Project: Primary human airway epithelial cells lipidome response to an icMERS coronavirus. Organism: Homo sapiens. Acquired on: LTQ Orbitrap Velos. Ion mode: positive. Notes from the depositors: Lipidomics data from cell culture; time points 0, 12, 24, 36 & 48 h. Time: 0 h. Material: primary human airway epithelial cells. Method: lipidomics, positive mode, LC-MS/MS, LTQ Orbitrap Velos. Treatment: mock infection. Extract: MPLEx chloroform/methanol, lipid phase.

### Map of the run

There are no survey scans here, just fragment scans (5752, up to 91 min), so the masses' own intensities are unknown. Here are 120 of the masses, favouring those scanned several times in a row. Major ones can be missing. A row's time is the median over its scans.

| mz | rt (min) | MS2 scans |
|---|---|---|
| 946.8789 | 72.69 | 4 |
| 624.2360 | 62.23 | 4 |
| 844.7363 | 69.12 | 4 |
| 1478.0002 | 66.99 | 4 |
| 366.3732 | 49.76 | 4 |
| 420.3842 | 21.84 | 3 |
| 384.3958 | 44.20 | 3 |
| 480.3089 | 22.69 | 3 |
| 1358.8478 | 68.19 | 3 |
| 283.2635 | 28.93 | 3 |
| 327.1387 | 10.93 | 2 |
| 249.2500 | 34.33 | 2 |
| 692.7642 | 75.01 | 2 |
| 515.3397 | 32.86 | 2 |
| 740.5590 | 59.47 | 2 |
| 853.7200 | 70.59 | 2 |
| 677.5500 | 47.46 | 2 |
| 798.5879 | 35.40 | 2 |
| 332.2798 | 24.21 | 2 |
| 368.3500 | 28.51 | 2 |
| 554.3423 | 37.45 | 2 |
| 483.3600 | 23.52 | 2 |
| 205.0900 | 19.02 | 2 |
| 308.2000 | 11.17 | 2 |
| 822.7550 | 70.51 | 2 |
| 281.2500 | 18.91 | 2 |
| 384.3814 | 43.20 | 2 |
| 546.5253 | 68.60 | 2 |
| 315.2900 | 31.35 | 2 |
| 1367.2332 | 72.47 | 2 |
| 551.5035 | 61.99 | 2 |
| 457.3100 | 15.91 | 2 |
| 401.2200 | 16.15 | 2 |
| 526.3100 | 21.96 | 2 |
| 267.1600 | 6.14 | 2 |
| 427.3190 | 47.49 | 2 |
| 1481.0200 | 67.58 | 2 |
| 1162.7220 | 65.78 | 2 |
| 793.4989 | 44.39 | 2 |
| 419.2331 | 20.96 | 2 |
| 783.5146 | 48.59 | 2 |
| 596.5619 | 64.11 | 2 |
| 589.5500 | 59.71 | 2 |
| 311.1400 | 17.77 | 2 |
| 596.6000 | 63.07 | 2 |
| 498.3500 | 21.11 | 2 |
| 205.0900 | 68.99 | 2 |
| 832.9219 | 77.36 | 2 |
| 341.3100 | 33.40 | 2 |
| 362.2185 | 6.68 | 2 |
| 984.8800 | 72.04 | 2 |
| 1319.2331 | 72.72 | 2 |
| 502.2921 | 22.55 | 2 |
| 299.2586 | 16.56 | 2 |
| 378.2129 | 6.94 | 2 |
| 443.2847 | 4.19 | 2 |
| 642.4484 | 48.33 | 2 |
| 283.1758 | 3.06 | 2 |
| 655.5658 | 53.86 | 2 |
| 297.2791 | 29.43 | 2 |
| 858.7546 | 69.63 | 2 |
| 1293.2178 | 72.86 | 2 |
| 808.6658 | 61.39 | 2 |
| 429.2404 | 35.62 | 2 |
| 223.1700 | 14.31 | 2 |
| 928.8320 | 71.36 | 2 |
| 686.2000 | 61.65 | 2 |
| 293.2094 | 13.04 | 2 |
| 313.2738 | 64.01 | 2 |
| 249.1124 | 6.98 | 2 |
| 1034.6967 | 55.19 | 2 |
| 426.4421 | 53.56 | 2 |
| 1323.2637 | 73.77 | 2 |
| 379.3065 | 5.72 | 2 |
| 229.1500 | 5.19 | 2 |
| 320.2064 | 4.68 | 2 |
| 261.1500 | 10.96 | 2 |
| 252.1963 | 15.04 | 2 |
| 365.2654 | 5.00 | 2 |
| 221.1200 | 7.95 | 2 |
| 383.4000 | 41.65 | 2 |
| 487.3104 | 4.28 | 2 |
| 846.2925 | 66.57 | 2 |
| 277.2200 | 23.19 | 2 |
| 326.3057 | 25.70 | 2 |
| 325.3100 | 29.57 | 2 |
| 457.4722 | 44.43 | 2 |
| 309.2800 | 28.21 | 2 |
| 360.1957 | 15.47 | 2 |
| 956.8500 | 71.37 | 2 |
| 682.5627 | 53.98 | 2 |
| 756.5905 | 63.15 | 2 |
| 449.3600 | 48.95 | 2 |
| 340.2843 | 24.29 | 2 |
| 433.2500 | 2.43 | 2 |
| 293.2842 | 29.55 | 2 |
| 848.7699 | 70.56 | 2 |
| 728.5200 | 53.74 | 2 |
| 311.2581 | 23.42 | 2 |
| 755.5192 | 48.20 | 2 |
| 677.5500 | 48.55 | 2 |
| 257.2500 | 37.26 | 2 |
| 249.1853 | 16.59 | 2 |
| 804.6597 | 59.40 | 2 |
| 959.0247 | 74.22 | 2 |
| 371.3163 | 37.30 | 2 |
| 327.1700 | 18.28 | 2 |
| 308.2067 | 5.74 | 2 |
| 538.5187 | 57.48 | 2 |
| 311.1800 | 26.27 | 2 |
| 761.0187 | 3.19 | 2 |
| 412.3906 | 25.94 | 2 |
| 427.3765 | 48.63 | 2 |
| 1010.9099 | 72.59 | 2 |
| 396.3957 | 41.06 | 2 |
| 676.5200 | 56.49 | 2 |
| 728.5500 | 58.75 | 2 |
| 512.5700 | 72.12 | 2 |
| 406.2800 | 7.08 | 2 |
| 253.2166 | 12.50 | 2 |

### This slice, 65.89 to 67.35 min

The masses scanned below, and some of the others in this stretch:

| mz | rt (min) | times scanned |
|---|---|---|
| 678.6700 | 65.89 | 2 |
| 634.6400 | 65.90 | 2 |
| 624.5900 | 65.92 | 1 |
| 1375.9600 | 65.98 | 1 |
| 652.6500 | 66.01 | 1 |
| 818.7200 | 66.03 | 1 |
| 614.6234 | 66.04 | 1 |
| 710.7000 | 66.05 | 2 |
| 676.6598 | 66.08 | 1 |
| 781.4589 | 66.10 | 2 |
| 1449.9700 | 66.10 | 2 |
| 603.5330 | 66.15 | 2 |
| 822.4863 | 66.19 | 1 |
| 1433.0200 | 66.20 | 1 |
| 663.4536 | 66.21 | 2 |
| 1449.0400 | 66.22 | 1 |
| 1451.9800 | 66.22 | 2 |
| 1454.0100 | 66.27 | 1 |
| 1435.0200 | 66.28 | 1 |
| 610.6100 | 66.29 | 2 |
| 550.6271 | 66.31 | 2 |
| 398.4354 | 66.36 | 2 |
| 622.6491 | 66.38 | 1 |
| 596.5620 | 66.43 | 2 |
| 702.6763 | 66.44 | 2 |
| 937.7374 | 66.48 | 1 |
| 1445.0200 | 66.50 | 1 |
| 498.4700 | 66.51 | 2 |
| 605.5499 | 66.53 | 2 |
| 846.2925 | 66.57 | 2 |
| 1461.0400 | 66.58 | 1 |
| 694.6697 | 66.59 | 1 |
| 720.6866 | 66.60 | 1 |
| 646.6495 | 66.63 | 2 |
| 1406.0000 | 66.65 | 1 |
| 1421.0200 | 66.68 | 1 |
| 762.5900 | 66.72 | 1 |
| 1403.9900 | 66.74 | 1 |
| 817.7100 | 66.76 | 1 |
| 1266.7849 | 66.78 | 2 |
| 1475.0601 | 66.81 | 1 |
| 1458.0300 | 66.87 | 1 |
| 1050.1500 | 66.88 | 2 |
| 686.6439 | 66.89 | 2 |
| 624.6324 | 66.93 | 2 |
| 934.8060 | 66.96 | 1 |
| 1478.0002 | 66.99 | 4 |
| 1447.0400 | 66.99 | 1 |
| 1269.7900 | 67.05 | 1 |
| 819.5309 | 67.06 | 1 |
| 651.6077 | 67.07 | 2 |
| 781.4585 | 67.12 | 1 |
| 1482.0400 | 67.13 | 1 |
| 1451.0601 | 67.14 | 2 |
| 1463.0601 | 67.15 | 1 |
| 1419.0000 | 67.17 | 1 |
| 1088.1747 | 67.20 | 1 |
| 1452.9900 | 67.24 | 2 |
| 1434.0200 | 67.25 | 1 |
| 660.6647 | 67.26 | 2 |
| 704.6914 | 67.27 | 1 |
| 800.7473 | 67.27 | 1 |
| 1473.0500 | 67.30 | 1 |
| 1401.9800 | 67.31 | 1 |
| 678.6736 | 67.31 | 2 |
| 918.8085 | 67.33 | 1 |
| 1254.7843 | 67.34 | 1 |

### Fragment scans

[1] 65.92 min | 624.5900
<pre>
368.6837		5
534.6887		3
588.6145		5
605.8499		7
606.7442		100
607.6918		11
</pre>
Reads as inorganic or metal-containing ion. (p = 0.65)

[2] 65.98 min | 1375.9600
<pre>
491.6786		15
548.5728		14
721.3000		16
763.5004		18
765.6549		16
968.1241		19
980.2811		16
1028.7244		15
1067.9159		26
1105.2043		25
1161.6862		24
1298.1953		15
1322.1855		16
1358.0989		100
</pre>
Tentative composition C73H142NaO17P2+. Some main peaks are unassigned, so the spectrum may be mixed.

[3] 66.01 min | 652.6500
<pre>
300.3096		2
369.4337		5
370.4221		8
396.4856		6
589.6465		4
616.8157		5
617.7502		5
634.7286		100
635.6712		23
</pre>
Reads as inorganic or metal-containing ion. (p = 0.65)

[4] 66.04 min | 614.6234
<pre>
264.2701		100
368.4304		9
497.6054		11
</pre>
Tentative composition C42H80NO+. (p = 0.74).
Peak assignments: m/z 264.2701 C18H34N+

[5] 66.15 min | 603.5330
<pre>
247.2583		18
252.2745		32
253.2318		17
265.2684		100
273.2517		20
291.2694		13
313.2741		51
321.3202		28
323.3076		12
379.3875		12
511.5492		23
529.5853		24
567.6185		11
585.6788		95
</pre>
Ion formula C39H71O4+; adduct and structure open. This scan alone may not settle the call.

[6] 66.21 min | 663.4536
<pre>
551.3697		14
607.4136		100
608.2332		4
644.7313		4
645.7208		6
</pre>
Ion formula C42H64O4P+; adduct and structure open. This scan alone may not settle the call. Some main peaks are unassigned, so the spectrum may be mixed.

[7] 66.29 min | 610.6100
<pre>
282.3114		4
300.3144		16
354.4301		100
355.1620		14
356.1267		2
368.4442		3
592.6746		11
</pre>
Ion formula C39H80NO3+; adduct and structure open. This scan alone may not settle the call.

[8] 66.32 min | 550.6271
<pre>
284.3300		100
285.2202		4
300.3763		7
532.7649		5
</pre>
Tentative composition C38H80N+.

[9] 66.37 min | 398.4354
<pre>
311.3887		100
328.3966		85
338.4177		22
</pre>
Ion formula C26H56NO+; adduct and structure open. This scan alone may not settle the call.

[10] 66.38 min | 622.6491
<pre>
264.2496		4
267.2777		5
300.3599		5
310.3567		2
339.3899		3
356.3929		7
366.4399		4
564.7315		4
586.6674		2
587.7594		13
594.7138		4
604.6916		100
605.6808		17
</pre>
Tentative composition C41H84NO2+. This scan alone may not settle the call.

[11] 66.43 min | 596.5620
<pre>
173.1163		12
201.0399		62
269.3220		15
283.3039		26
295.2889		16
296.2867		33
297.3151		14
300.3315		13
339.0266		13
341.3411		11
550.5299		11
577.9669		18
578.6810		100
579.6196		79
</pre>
Tentative composition C37H74NO4+.

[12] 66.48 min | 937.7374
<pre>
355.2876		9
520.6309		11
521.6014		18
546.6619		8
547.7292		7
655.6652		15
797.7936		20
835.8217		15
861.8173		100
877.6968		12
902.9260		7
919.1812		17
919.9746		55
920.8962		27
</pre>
Tentative composition C54H102N2O8P+.

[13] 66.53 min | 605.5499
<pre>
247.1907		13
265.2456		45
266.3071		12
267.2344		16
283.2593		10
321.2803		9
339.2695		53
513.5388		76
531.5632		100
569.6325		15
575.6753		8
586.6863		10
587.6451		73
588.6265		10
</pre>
Ion formula C39H73O4+; adduct and structure open. This scan alone may not settle the call.

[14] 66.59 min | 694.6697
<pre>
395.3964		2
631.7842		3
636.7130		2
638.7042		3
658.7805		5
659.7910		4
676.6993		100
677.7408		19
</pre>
Tentative composition C44H88NO4+. This scan alone may not settle the call. Some main peaks are unassigned, so the spectrum may be mixed.

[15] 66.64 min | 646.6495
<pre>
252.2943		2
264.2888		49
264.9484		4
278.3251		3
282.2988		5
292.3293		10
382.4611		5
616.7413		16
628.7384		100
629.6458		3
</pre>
Tentative composition C43H84NO2+. This scan alone may not settle the call. Some main peaks are unassigned, so the spectrum may be mixed.

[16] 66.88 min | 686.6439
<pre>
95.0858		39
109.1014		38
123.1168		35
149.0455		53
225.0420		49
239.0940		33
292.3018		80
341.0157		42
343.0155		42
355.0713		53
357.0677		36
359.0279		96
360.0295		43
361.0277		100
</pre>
Tentative composition C45H84NO3+.

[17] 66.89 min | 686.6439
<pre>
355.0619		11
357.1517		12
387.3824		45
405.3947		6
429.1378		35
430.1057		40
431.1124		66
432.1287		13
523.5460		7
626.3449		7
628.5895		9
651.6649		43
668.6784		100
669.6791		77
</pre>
Tentative composition C45H84NO3+. This scan alone may not settle the call. Some main peaks are unassigned, so the spectrum may be mixed.

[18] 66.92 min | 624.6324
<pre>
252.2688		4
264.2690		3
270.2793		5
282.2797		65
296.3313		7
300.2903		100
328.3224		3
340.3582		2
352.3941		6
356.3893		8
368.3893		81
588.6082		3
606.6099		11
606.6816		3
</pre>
Probably Cer 40:0;O2, C40H81NO3, as [M+H]+. (p = 0.89).
Peak assignments: m/z 252.2688 C17H34N+; m/z 270.2793 C17H36NO+; m/z 282.2797 C18H36NO+; m/z 296.3313 C20H42N+; m/z 300.2903 C18H38NO2+; m/z 352.3941 C24H50N+; m/z 356.3893 C23H50NO+; m/z 368.3893 C24H50NO+

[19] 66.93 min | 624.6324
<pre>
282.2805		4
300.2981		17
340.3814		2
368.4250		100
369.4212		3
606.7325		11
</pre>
Probably Cer 40:0;O2, C40H81NO3, as [M+H]+. This scan alone may not settle the call. (p = 0.82).
Peak assignments: m/z 282.2805 C18H36NO+; m/z 368.4250 C25H54N+

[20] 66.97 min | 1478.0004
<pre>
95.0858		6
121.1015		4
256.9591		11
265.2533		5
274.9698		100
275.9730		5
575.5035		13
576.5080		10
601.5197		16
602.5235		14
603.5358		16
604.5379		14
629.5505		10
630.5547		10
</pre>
Tentatively the lipid CL 72:5 (C81H148O17P2, [M+Na]+). This scan alone may not settle the call. (p = 0.54).
Peak assignments: m/z 95.0858 C7H11+; m/z 121.1015 C9H13+; m/z 256.9591 C3H8NaO8P2+; m/z 265.2533 C18H33O+; m/z 274.9698 C3H10NaO9P2+

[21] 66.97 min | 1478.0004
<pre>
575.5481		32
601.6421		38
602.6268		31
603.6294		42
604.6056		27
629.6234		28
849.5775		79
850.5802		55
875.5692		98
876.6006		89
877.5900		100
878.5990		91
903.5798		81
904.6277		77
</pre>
Tentative composition C81H148NaO17P2+. This scan alone may not settle the call. Some main peaks are unassigned, so the spectrum may be mixed.

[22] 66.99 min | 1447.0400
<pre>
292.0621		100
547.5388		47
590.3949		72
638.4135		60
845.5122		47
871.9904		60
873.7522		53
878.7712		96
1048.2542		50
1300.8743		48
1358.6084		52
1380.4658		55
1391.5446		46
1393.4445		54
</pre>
Tentative composition C79H150NO17P2+. Some main peaks are unassigned, so the spectrum may be mixed.

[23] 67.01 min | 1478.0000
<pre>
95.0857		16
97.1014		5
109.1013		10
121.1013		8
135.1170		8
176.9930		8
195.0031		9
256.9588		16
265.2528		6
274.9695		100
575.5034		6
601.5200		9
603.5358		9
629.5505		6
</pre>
Tentatively the lipid CL 72:5 (C81H148O17P2, [M+Na]+). (p = 0.56).
Peak assignments: m/z 95.0857 C7H11+; m/z 97.1014 C7H13+; m/z 109.1013 C8H13+; m/z 121.1013 C9H13+; m/z 135.1170 C10H15+; m/z 176.9930 C3H7NaO5P+; m/z 195.0031 C3H9NaO6P+; m/z 256.9588 C3H8NaO8P2+; m/z 265.2528 C18H33O+; m/z 274.9695 C3H10NaO9P2+

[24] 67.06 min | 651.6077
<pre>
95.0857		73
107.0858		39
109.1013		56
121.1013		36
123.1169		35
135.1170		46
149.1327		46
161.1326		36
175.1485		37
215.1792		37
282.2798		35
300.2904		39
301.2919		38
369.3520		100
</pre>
Candidate ion formulas, none certain: C45H79O2+, score 0.56. Top candidate: [M+H]+ of C45H78O2. Under C45H79O2+: peaks explained: 369.3520 C27H45+, 215.1792 C16H23+, 175.1485 C13H19+, 161.1326 C12H17+, 149.1327 C11H17+, 135.1170 C10H15+, 123.1169 C9H15+, 121.1013 C9H13+, 109.1013 C8H13+, 107.0858 C8H11+, 95.0857 C7H11+.

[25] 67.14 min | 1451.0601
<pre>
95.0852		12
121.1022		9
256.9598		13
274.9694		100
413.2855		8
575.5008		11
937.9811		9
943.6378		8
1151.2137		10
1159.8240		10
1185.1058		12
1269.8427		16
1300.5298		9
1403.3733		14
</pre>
Small ions: 121.1022 C9H13+, 95.0852 C7H11+.

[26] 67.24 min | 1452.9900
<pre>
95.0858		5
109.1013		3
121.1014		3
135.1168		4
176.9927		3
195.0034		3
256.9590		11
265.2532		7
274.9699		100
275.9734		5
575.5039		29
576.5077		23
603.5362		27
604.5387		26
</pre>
Tentative composition C79H146NaO17P2+. The selected precursor is its M+1 isotope peak. (p = 0.75)

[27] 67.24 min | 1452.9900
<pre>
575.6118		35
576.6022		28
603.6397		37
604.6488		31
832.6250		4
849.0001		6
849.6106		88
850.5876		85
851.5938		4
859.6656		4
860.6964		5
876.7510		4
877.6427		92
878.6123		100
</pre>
Tentative composition C79H146NaO17P2+. The selected precursor is its M+1 isotope peak.

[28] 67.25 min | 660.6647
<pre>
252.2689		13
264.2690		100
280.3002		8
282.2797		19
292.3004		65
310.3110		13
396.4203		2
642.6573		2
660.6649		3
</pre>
Ion formula C44H86NO2+; adduct and structure open. (p = 1.00).
Peak assignments: m/z 252.2689 C17H34N+; m/z 264.2690 C18H34N+; m/z 280.3002 C19H38N+; m/z 282.2797 C18H36NO+; m/z 292.3004 C20H38N+; m/z 310.3110 C20H40NO+; m/z 660.6649 precursor

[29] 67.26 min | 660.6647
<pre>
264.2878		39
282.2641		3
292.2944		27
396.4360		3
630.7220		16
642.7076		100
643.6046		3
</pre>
Tentative composition C44H86NO2+. Some main peaks are unassigned, so the spectrum may be mixed.

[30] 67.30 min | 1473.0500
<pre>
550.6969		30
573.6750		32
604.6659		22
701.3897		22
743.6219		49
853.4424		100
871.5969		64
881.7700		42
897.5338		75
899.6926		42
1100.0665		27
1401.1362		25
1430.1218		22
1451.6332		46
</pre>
Tentative composition C81H152NO17P2+. Another ion of the same compound would help confirm this. Some main peaks are unassigned, so the spectrum may be mixed.

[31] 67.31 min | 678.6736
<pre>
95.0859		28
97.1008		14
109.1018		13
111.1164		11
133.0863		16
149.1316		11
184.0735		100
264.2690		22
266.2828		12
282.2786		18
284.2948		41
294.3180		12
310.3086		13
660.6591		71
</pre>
Small ions: 133.0863 C6H13O3+, 111.1164 C8H15+, 109.1018 C8H13+, 97.1008 C7H13+, 95.0859 C7H11+. Often a marker: 133.0863 (polyethylene glycol unit); isomers are possible.

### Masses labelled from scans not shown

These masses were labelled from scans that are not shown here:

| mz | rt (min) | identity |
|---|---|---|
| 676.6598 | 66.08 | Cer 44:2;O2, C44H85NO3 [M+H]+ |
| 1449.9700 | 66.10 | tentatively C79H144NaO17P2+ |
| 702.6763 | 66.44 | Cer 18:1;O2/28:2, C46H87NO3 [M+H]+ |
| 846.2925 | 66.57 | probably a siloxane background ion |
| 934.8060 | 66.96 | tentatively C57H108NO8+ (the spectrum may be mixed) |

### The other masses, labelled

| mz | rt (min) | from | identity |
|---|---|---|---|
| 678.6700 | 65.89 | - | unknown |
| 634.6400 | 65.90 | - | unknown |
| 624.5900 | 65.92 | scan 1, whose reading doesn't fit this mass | unknown |
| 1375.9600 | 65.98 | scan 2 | tentatively C73H142NaO17P2+ (the spectrum may be mixed) |
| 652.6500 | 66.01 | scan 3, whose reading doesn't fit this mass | unknown |
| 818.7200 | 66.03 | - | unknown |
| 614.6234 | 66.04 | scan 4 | tentatively C42H80NO+ |
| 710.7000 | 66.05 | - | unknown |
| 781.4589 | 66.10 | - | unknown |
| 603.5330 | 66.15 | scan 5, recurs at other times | probably C39H71O4+ (perhaps background, or a peak's tail) |
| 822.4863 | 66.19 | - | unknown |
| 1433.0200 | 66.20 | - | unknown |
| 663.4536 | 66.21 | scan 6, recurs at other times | probably C42H64O4P+ (the spectrum may be mixed) (perhaps background, or a peak's tail) |
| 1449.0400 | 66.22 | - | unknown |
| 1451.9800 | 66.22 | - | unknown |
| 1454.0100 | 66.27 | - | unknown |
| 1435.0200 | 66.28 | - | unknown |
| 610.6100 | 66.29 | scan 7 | probably C39H80NO3+ |
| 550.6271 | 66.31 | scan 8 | tentatively C38H80N+ |
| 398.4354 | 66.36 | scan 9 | probably C26H56NO+ |
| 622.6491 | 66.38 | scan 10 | tentatively C41H84NO2+ |
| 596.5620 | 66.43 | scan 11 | tentatively C37H74NO4+ |
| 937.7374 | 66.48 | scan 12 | tentatively C54H102N2O8P+ |
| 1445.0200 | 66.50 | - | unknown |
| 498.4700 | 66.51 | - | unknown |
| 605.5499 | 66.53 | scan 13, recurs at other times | probably C39H73O4+ (perhaps background, or a peak's tail) |
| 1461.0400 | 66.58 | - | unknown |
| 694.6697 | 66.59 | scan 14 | tentatively C44H88NO4+ (the spectrum may be mixed) |
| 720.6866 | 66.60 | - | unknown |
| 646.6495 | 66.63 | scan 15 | tentatively C43H84NO2+ (the spectrum may be mixed) |
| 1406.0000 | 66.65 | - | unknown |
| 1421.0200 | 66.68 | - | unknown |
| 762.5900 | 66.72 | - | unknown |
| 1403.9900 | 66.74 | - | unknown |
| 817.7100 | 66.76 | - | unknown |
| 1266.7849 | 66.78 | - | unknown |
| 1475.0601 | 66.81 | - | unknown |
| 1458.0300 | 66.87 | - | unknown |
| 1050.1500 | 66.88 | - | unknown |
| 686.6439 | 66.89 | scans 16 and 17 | tentatively C45H84NO3+ |
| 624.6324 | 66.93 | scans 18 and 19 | likely Cer 40:0;O2, C40H81NO3 [M+H]+ |
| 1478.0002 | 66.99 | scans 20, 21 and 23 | tentatively CL 72:5, C81H148O17P2 [M+Na]+ |
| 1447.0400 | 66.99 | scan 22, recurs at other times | tentatively C79H150NO17P2+ (the spectrum may be mixed) (perhaps background, or a peak's tail) |
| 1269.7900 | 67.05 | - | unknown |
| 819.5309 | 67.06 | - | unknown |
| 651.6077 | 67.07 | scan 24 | unknown |
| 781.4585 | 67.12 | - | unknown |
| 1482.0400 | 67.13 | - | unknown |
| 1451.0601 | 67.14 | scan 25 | unknown |
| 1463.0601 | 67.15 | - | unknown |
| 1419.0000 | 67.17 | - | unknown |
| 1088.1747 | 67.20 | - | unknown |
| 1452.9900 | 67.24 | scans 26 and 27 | perhaps an isotope peak of C79H146NaO17P2+ |
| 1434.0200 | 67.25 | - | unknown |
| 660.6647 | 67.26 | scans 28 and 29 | C44H86NO2+ |
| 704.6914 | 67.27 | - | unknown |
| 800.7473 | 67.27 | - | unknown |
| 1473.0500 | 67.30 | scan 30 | tentatively C81H152NO17P2+ (the spectrum may be mixed) |
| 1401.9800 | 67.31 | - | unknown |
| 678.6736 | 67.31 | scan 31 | unknown |
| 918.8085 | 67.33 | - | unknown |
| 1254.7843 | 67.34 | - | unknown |